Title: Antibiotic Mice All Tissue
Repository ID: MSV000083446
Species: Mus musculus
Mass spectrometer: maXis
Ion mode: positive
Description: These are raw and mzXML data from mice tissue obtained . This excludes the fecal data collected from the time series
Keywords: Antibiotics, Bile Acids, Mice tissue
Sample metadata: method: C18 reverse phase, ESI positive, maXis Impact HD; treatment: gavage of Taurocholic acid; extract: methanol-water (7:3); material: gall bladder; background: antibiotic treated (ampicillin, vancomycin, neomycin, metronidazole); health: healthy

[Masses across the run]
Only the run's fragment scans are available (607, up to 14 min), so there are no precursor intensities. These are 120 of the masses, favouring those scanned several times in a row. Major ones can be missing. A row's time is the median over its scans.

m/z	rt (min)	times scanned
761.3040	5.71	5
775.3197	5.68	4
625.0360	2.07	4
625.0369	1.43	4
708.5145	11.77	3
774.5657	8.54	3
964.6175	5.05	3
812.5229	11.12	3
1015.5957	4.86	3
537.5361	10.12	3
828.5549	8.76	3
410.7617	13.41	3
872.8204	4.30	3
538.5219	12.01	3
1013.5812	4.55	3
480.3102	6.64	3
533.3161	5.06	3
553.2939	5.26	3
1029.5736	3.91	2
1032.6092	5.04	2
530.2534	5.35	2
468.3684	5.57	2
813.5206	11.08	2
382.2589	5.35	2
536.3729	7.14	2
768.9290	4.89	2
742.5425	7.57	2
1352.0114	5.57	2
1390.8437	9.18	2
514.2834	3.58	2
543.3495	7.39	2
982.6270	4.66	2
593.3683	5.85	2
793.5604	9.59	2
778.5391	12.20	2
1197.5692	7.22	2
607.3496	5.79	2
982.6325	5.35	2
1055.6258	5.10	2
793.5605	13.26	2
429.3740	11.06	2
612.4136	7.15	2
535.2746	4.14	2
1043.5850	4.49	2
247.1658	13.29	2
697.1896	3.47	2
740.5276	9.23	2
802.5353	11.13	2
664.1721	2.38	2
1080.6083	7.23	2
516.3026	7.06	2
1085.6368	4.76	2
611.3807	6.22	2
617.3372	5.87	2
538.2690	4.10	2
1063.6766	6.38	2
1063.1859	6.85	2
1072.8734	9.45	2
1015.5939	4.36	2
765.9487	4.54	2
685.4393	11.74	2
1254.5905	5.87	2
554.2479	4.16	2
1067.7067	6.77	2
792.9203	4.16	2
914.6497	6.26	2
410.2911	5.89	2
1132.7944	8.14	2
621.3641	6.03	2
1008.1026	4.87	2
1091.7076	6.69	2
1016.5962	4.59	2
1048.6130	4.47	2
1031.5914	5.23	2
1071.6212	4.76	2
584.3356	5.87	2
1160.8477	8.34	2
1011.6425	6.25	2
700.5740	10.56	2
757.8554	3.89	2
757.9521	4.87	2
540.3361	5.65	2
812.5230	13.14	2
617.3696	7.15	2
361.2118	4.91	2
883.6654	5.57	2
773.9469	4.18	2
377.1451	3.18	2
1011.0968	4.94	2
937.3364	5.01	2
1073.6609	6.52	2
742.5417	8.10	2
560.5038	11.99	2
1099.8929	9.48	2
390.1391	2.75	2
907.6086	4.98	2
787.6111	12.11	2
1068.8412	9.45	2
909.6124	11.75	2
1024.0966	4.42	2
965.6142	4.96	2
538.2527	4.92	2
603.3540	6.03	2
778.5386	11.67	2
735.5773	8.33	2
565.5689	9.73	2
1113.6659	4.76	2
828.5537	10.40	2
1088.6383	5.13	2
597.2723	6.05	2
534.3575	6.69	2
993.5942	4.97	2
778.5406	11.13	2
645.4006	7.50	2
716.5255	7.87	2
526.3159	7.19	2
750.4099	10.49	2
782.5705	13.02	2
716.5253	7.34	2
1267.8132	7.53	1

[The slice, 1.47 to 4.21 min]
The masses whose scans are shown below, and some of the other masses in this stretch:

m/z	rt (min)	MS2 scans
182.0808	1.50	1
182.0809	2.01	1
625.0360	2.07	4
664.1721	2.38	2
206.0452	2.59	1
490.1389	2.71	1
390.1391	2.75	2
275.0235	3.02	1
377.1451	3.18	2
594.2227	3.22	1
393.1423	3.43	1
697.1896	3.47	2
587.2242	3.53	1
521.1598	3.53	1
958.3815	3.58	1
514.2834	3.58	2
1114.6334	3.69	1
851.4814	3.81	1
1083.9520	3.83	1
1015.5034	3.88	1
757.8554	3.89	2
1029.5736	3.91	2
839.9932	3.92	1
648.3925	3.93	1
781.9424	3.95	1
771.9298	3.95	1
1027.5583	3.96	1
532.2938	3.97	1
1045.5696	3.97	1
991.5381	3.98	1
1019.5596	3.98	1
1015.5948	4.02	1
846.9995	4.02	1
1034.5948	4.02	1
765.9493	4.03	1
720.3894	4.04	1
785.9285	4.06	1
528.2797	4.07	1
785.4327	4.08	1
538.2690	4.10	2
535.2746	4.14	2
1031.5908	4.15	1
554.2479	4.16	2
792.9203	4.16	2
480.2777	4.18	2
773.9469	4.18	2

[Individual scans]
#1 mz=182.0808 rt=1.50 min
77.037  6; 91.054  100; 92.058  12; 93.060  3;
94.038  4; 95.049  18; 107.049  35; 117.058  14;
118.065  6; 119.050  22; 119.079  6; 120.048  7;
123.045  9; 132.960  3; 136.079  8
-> Level 3: C9H11NO3 | [M+H]+ | Tyrosine or isomer | NC(Cc1ccc(O)cc1)C(=O)O. (Carboxylic acids and derivatives).
Assigned peaks: 77.037 C6H5+; 91.054 C7H7+ (loss of C2H5NO3); 95.049 C6H7O+ (loss of C3H5NO2); 107.049 C7H7O+ (loss of C2H5NO2); 117.058 C8H7N+•; 118.065 C8H8N+ (loss of CH2O2 + H2O); 123.045 C7H7O2+ (loss of C2H5NO)

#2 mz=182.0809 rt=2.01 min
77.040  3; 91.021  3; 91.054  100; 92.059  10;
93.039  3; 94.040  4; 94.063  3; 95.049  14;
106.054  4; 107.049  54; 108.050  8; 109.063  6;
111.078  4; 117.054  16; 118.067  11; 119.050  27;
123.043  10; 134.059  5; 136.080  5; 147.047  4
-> Composition C9H12NO3+; not identified further. Estimated probability 1.00. Likely class: Carboxylic acids and derivatives.
Assigned peaks: 91.054 C7H7+ (loss of C2H5NO3); 95.049 C6H7O+ (loss of C3H5NO2); 107.049 C7H7O+ (loss of C2H5NO2); 117.054 C5H9O3+ (loss of C4H3N); 123.043 C7H7O2+ (loss of C2H5NO); 134.059 C8H8NO+ (loss of CH4O2)

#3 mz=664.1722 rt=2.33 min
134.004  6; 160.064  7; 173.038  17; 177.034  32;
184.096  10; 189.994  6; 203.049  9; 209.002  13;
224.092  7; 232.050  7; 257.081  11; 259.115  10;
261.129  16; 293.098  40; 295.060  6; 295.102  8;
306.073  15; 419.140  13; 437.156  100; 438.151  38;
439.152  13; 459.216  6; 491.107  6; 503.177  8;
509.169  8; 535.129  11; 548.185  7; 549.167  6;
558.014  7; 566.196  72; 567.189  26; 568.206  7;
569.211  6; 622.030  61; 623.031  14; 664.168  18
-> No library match. No confident formula. Losses from the precursor: H3PO4 to 566.196, C5H7NO3 to 535.129.

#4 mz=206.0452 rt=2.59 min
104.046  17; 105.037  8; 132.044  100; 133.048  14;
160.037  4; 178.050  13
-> Level 2: xanthurenic acid | C10H7NO4 | [M+H]+ | O=C(O)c1cc(O)c2cccc(O)c2n1.
Assigned peaks: 132.044 C8H6NO+ (loss of C2H2O3); 178.050 C9H8NO3+ (loss of CO)

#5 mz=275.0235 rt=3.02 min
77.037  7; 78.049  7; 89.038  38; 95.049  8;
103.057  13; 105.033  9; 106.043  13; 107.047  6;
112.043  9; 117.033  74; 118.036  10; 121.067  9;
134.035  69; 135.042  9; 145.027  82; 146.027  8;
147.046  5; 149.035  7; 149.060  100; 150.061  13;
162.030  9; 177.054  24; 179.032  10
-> Ion C10H11O7S+, likely [M+H]+ of C10H10O7S; structure open. Estimated probability 0.96. Likely class: Cinnamic acids and derivatives.
Assigned peaks: 89.038 C7H5+; 95.049 C6H7O+; 105.033 C7H5O+; 117.033 C8H5O+; 134.035 C8H6O2+•; 145.027 C9H5O2+; 149.060 C9H9O2+; 177.054 C10H9O3+ (loss of H2O4S)
Structure candidates for C10H10O7S [M+H]+, most likely first: 0.14 ferulic acid 4-sulfate, COc1cc(C=CC(=O)O)ccc1OS(=O)(=O)O; 0.08 Isoferulic acid 3-sulfate, COc1ccc(C=CC(=O)O)cc1OS(=O)(=O)O; 0.78 none of these

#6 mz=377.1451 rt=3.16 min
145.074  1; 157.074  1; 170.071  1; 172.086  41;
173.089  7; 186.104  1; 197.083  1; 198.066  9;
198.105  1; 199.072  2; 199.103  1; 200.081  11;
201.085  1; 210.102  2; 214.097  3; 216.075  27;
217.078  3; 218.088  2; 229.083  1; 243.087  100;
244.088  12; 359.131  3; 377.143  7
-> Putatively Riboflavin (C17H20N4O6, [M+H]+): Cc1cc2nc3c(=O)[nH]c(=O)nc-3n(CC(O)C(O)C(O)CO)c2cc1C. Belongs to Pteridines and derivatives.
Assigned peaks: 170.071 C10H8N3+; 172.086 C10H10N3+; 198.066 C11H8N3O+; 200.081 C11H10N3O+; 214.097 C12H12N3O+; 216.075 C11H10N3O2+; 377.143 precursor

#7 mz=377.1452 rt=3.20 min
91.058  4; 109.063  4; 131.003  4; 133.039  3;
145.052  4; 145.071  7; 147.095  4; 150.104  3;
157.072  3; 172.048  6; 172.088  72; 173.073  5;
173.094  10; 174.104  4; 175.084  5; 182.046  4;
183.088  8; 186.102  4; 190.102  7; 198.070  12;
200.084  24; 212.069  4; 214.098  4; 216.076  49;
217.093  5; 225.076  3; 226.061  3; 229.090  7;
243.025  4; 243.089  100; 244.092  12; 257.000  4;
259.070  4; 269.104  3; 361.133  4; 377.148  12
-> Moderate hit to Riboflavin, C(O)(CO)C(O)C(O)Cn1c2nc(=O)[nH]c(=O)c-2nc2cc(C)c(C)cc21; C17H20N4O6 as [M+H]+. The formula is firmer than the structure. Class: Pteridines and derivatives.
Assigned peaks: 145.071 C4H9N4O2+; 172.088 C12H12O+•; 186.102 C11H12N3+; 198.070 C4H12N3O6+; 200.084 C13H12O2+•; 216.076 C11H10N3O2+; 226.061 C12H8N3O2+; 243.089 C14H13NO3+•; 377.148 precursor

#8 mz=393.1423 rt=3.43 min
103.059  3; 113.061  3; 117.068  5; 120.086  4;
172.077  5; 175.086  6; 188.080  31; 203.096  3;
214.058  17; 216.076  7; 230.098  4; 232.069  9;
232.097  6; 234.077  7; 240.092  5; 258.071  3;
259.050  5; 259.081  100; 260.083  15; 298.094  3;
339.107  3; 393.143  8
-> Ion C17H21N4O7+, likely [M+H]+ of C17H20N4O7; structure open. Estimated probability 0.92. Likely class: Pteridines and derivatives.
Assigned peaks: 175.086 C10H11N2O+; 188.080 C10H10N3O+; 214.058 C8H10N2O5+•; 216.076 C11H10N3O2+; 232.097 C13H14NO3+; 234.077 C12H12NO4+; 393.143 precursor
Structure candidates for C17H20N4O7 [M+H]+, most likely first: 0.17 Cc1cc2nc3c(=O)[nH]c(=O)nc-3n(CC(O)C(O)C(O)CO)c2cc1CO; 0.10 Riboflavol, Cc1cc2nc3c(=O)n(O)c(=O)nc-3n(CC(O)C(O)C(O)CO)c2cc1C; 0.06 Cc1cc2c(nc3c(=O)[nH]c(=O)nc-3n2CC(O)C(O)C(O)CO)c(O)c1C (in silico); 0.04 Cc1cc2nc3c(=O)[nH]c(=O)nc-3n(CC(O)C(O)C(O)CO)c2c(O)c1C (in silico); 0.63 none of these

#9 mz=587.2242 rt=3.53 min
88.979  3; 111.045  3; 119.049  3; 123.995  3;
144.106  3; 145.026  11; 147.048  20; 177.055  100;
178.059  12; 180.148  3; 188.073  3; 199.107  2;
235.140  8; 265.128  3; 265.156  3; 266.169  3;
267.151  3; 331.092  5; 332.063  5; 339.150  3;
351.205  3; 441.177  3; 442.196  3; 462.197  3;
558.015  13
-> Ion C29H35N2O11+, likely [M+H]+ of C29H34N2O11; structure open. Estimated probability 0.91.
Assigned peaks: 177.055 C10H9O3+; 331.092 C16H15N2O6+

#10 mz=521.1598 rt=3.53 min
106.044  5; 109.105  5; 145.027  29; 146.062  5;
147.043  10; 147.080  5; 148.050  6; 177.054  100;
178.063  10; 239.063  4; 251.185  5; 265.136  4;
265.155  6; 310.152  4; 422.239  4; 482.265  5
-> Ion C24H29N2O9S+, likely [M+H]+ of C24H28N2O9S; structure open. Estimated probability 0.94. Likely class: Cinnamic acids and derivatives.
Assigned peaks: 145.027 C9H5O2+; 146.062 C6H12NOS+; 147.043 C9H7O2+; 147.080 C10H11O+; 177.054 C10H9O3+; 239.063 C14H11N2S+; 265.136 C14H21N2OS+; 265.155 C14H21N2O3+
Structure candidates for C24H28N2O9S [M+H]+, most likely first: 0.14 COc1cc(C=CC(=O)NCCCCNC(=O)C=Cc2ccc(OS(=O)(=O)O)c(OC)c2)ccc1O (in silico); 0.86 none of these

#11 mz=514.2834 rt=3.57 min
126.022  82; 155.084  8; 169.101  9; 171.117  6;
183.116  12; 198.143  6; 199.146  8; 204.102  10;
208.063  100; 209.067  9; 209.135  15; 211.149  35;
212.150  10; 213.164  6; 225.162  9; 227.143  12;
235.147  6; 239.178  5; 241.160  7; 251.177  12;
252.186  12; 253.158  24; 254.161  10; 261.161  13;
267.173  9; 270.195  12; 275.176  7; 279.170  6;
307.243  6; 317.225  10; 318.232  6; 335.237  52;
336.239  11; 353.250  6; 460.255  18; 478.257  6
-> Composition C26H44NO7S+; not identified further. Estimated probability 1.00. Likely class: Steroids and steroid derivatives.
Assigned peaks: 126.022 C2H8NO3S+; 155.084 C12H11+; 169.101 C13H13+; 171.117 C13H15+; 183.116 C14H15+; 199.146 C15H19+; 204.102 C12H14NO2+; 208.063 C7H14NO4S+; 209.135 C13H21S+; 211.149 C16H19+; 213.164 C16H21+; 225.162 C17H21+; 227.143 C16H19O+; 235.147 C18H19+; 239.178 C18H23+; 252.186 C19H24+•; 253.158 C18H21O+; 261.161 C20H21+; 267.173 C19H23O+; 317.225 C24H29+; 478.257 C26H40NO5S+ (loss of 2 H2O)

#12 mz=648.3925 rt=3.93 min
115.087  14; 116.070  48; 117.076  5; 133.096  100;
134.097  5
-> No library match. No confident formula. Low-mass fragments fit 133.096 C5H13N2O2+, 116.070 C5H10NO2+, 115.087 C5H11N2O+.

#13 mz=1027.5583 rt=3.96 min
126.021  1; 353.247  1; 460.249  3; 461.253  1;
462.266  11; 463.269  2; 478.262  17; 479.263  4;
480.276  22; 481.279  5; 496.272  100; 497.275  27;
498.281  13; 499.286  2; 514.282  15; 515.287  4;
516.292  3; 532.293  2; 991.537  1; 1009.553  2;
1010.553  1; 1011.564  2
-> Tentative composition C52H87N2O14S2+. This ion alone may not settle the call. Estimated probability 0.71.

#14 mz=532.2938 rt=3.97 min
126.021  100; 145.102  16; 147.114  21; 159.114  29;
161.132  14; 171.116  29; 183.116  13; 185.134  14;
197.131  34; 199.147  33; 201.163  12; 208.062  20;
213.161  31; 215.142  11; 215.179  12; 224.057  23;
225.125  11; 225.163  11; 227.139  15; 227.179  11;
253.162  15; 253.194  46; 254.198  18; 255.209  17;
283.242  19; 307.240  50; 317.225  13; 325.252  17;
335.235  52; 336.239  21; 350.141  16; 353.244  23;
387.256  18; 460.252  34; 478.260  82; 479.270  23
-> Ion C26H46NO8S+, likely [M+H]+ of C26H45NO8S; structure open. Estimated probability 0.90. Likely class: Steroids and steroid derivatives.
Assigned peaks: 126.021 C2H8NO3S+; 145.102 C11H13+; 161.132 C12H17+; 171.116 C13H15+; 183.116 C14H15+; 185.134 C11H21S+; 197.131 C15H17+; 199.147 C15H19+; 201.163 C15H21+; 208.062 C7H14NO4S+; 215.142 C15H19O+; 215.179 C16H23+; 224.057 C7H14NO5S+; 225.125 C16H17O+; 225.163 C17H21+; 227.179 C17H23+; 253.162 C15H25OS+; 253.194 C19H25+; 255.209 C19H27+; 283.242 C21H31+; 307.240 C23H31+; 317.225 C24H29+; 325.252 C23H33O+; 335.235 C24H31O+; 353.244 C24H33O2+; 387.256 C21H39O4S+; 460.252 C26H38NO4S+; 478.260 C26H40NO5S+ (loss of 3 H2O); 479.270 C26H41NO5S+•
Structure candidates for C26H45NO8S [M+H]+, most likely first: 0.45 CC(CC(O)C(=O)NCCS(=O)(=O)O)C1CCC2C3C(O)CC4CC(O)CCC4(C)C3CC(O)C12C; 0.07 CC(CC(O)C(=O)NCCS(=O)(=O)O)C1CC(O)C2C3C(O)CC4CC(O)CCC4(C)C3CCC12C; 0.48 none of these

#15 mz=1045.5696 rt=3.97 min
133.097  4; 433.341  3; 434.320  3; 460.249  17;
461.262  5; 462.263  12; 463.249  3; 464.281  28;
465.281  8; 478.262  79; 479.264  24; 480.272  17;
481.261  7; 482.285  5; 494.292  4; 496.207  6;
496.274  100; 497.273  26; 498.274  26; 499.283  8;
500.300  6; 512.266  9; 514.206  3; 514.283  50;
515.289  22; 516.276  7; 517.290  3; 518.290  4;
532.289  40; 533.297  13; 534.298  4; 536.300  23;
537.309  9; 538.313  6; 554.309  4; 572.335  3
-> Tentative composition C52H89N2O15S2+. This ion alone may not settle the call. Estimated probability 0.52.

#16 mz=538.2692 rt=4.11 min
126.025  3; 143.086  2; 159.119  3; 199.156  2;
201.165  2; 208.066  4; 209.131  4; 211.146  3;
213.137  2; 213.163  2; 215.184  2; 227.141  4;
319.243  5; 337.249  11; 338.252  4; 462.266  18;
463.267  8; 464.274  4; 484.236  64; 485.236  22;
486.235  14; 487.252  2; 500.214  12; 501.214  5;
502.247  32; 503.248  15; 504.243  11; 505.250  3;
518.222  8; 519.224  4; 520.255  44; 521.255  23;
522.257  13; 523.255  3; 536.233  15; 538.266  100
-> Formula C26H32FN9O3 ([M+H]+), rings plus double bonds: 15. No structure assigned.
Assigned peaks: 159.119 C9H16FO+; 209.131 C16H17+; 462.266 C25H31FN8+•; 484.236 C26H27FN9+ (loss of 3 H2O); 485.236 C26H29N8O2+; 502.247 C26H29FN9O+ (loss of 2 H2O); 504.243 C25H30N9O3+ (loss of CH3F); 520.255 C26H31FN9O2+ (loss of H2O); 538.266 precursor

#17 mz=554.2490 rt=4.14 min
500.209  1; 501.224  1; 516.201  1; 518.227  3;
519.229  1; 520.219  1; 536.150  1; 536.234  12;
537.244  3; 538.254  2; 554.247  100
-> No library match. No confident formula. Losses from the precursor: H2O to 536.234, 2 H2O to 518.227.

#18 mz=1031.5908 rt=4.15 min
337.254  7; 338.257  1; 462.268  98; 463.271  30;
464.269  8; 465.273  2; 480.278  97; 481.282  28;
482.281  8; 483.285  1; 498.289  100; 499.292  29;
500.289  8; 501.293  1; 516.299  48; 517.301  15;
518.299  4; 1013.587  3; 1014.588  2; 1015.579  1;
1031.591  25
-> Composition C52H91N2O14S2+; not identified further. Estimated probability 0.94. Likely class: Steroids and steroid derivatives.
Assigned peaks: 500.289 C22H46NO9S+; 1031.591 precursor

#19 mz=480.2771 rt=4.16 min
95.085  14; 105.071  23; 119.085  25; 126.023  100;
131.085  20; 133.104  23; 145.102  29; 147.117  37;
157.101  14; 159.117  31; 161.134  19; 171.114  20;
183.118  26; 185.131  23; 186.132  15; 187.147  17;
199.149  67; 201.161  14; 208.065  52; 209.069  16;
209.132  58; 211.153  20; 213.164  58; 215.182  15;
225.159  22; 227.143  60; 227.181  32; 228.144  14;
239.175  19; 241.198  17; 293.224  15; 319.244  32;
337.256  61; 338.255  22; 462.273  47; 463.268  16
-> Composition C26H42NO5S+; not identified further. Estimated probability 0.98. Likely class: Steroids and steroid derivatives.
Assigned peaks: 95.085 C7H11+; 105.071 C8H9+; 119.085 C9H11+; 126.023 C2H8NO3S+; 131.085 C10H11+; 133.104 C7H17S+; 145.102 C11H13+; 147.117 C11H15+; 157.101 C12H13+; 159.117 C12H15+; 183.118 C11H19S+; 185.131 C14H17+; 187.147 C14H19+; 199.149 C15H19+; 208.065 C7H14NO4S+; 209.132 C16H17+; 213.164 C16H21+; 215.182 C13H27S+; 227.143 C16H19O+; 227.181 C14H27S+; 241.198 C15H29S+; 293.224 C22H29+; 319.244 C21H35S+; 337.256 C21H37OS+

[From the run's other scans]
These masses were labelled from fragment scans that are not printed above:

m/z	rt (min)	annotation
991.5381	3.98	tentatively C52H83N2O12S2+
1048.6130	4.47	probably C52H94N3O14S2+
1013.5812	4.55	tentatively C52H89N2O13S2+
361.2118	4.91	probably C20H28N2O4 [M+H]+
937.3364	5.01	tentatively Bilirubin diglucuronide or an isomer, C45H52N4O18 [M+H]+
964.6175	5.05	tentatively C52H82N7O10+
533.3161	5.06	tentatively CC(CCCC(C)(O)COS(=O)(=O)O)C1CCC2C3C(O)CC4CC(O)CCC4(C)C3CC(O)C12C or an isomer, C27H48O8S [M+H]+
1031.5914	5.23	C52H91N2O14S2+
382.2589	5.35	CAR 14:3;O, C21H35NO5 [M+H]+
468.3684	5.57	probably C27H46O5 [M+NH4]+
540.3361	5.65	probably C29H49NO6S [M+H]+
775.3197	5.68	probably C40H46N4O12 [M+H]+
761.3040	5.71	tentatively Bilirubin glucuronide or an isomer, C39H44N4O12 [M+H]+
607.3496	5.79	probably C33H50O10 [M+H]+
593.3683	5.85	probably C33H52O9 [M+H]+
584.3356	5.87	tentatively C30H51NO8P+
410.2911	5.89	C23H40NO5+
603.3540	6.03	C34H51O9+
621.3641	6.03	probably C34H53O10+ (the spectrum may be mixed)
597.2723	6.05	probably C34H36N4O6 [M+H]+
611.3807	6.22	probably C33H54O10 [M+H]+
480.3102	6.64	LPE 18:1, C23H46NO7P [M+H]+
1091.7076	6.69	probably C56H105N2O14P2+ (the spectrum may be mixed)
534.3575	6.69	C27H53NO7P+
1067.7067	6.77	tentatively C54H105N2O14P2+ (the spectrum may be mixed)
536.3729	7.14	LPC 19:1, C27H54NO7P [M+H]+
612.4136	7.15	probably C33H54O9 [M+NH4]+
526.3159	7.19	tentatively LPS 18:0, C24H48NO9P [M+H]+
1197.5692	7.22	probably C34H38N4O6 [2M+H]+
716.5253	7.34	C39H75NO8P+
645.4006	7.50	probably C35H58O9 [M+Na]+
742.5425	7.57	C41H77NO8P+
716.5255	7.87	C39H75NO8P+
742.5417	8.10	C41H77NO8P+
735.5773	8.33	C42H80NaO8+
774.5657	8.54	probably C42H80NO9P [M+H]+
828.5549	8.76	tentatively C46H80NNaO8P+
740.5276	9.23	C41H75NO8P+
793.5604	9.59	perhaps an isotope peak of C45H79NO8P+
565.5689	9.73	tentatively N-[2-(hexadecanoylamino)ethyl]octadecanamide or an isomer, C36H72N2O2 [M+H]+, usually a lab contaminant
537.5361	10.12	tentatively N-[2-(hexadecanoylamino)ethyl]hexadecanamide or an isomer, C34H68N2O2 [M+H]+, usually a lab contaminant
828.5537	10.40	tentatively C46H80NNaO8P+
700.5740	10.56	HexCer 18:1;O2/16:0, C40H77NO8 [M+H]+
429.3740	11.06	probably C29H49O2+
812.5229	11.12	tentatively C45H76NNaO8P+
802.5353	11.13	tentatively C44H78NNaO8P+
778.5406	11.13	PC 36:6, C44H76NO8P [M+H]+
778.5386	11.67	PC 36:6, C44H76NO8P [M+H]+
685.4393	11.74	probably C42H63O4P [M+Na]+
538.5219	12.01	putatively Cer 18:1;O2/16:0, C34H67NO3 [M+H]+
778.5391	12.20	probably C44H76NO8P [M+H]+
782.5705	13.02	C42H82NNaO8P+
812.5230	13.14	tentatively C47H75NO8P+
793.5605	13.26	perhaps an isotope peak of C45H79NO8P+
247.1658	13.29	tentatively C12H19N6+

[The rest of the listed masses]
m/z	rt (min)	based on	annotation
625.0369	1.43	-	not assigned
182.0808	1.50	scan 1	tentatively Tyrosine or an isomer, C9H11NO3 [M+H]+
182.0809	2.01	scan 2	C9H12NO3+
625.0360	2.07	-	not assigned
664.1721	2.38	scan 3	not assigned
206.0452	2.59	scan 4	putatively xanthurenic acid, C10H7NO4 [M+H]+
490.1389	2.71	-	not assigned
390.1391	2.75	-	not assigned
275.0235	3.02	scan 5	probably C10H10O7S [M+H]+
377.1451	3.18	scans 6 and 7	putatively Riboflavin, C17H20N4O6 [M+H]+
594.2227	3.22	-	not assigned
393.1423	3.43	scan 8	probably C17H20N4O7 [M+H]+
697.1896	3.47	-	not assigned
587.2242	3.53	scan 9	probably C29H34N2O11 [M+H]+
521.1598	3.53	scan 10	probably C24H28N2O9S [M+H]+
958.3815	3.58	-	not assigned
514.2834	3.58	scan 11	C26H44NO7S+
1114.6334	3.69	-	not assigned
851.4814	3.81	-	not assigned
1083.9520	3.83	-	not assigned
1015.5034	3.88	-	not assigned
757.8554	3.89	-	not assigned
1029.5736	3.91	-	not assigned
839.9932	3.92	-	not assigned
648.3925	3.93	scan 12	not assigned
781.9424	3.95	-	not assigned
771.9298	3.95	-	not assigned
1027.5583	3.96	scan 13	tentatively C52H87N2O14S2+
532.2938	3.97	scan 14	probably C26H45NO8S [M+H]+
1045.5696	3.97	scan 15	tentatively C52H89N2O15S2+
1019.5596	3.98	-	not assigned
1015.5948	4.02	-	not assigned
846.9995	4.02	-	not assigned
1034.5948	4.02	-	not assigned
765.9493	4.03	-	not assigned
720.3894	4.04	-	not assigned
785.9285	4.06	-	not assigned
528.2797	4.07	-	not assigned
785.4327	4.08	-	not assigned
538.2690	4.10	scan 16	probably C26H32FN9O3 [M+H]+
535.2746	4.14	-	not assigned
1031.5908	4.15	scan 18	C52H91N2O14S2+
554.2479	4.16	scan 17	not assigned
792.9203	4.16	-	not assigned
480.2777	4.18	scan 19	C26H42NO5S+
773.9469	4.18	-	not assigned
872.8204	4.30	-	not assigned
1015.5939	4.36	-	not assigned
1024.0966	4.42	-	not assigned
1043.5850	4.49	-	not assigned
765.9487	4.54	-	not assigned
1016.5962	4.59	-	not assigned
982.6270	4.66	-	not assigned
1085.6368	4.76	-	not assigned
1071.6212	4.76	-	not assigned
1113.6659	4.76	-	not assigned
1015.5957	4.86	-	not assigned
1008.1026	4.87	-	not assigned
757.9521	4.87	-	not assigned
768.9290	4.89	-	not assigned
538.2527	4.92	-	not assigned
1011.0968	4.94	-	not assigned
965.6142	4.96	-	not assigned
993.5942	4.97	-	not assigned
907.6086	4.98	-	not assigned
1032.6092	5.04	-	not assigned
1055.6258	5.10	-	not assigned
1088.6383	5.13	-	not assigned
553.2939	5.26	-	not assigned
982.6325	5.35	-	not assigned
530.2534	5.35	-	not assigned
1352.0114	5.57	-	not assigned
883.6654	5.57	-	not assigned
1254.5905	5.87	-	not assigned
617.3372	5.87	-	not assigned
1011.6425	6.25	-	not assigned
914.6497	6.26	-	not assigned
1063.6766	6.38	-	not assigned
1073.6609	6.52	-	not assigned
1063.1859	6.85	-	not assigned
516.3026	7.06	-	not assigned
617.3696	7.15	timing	probably [M+Na]+ of the molecule that gives 612.4136 (C33H54O9)
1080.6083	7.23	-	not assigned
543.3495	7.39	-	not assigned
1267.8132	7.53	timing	probably [2M+Na]+ of the molecule that gives 645.4006 (C35H58O9)
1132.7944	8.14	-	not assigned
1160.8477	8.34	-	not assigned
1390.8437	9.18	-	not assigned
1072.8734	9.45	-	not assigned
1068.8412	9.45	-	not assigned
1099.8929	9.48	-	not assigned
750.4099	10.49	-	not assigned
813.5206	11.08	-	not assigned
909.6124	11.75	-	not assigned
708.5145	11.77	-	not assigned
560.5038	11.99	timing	probably [M+Na]+ of the molecule that gives 538.5219 (putatively Cer 18:1;O2/16:0)
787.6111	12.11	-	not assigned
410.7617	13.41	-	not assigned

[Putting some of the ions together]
- At 7.15 min, 2 masses probably come from one molecule, C33H54O9: 612.4136 [M+NH4]+ and 617.3696 [M+Na]+.
- At 7.50 min, 2 masses probably come from one molecule, C35H58O9: 645.4006 [M+Na]+ and 1267.8132 [2M+Na]+.
- At 12.01 min, 2 masses probably come from one molecule, putatively Cer 18:1;O2/16:0 (C34H67NO3): 538.5219 [M+H]+ and 560.5038 [M+Na]+.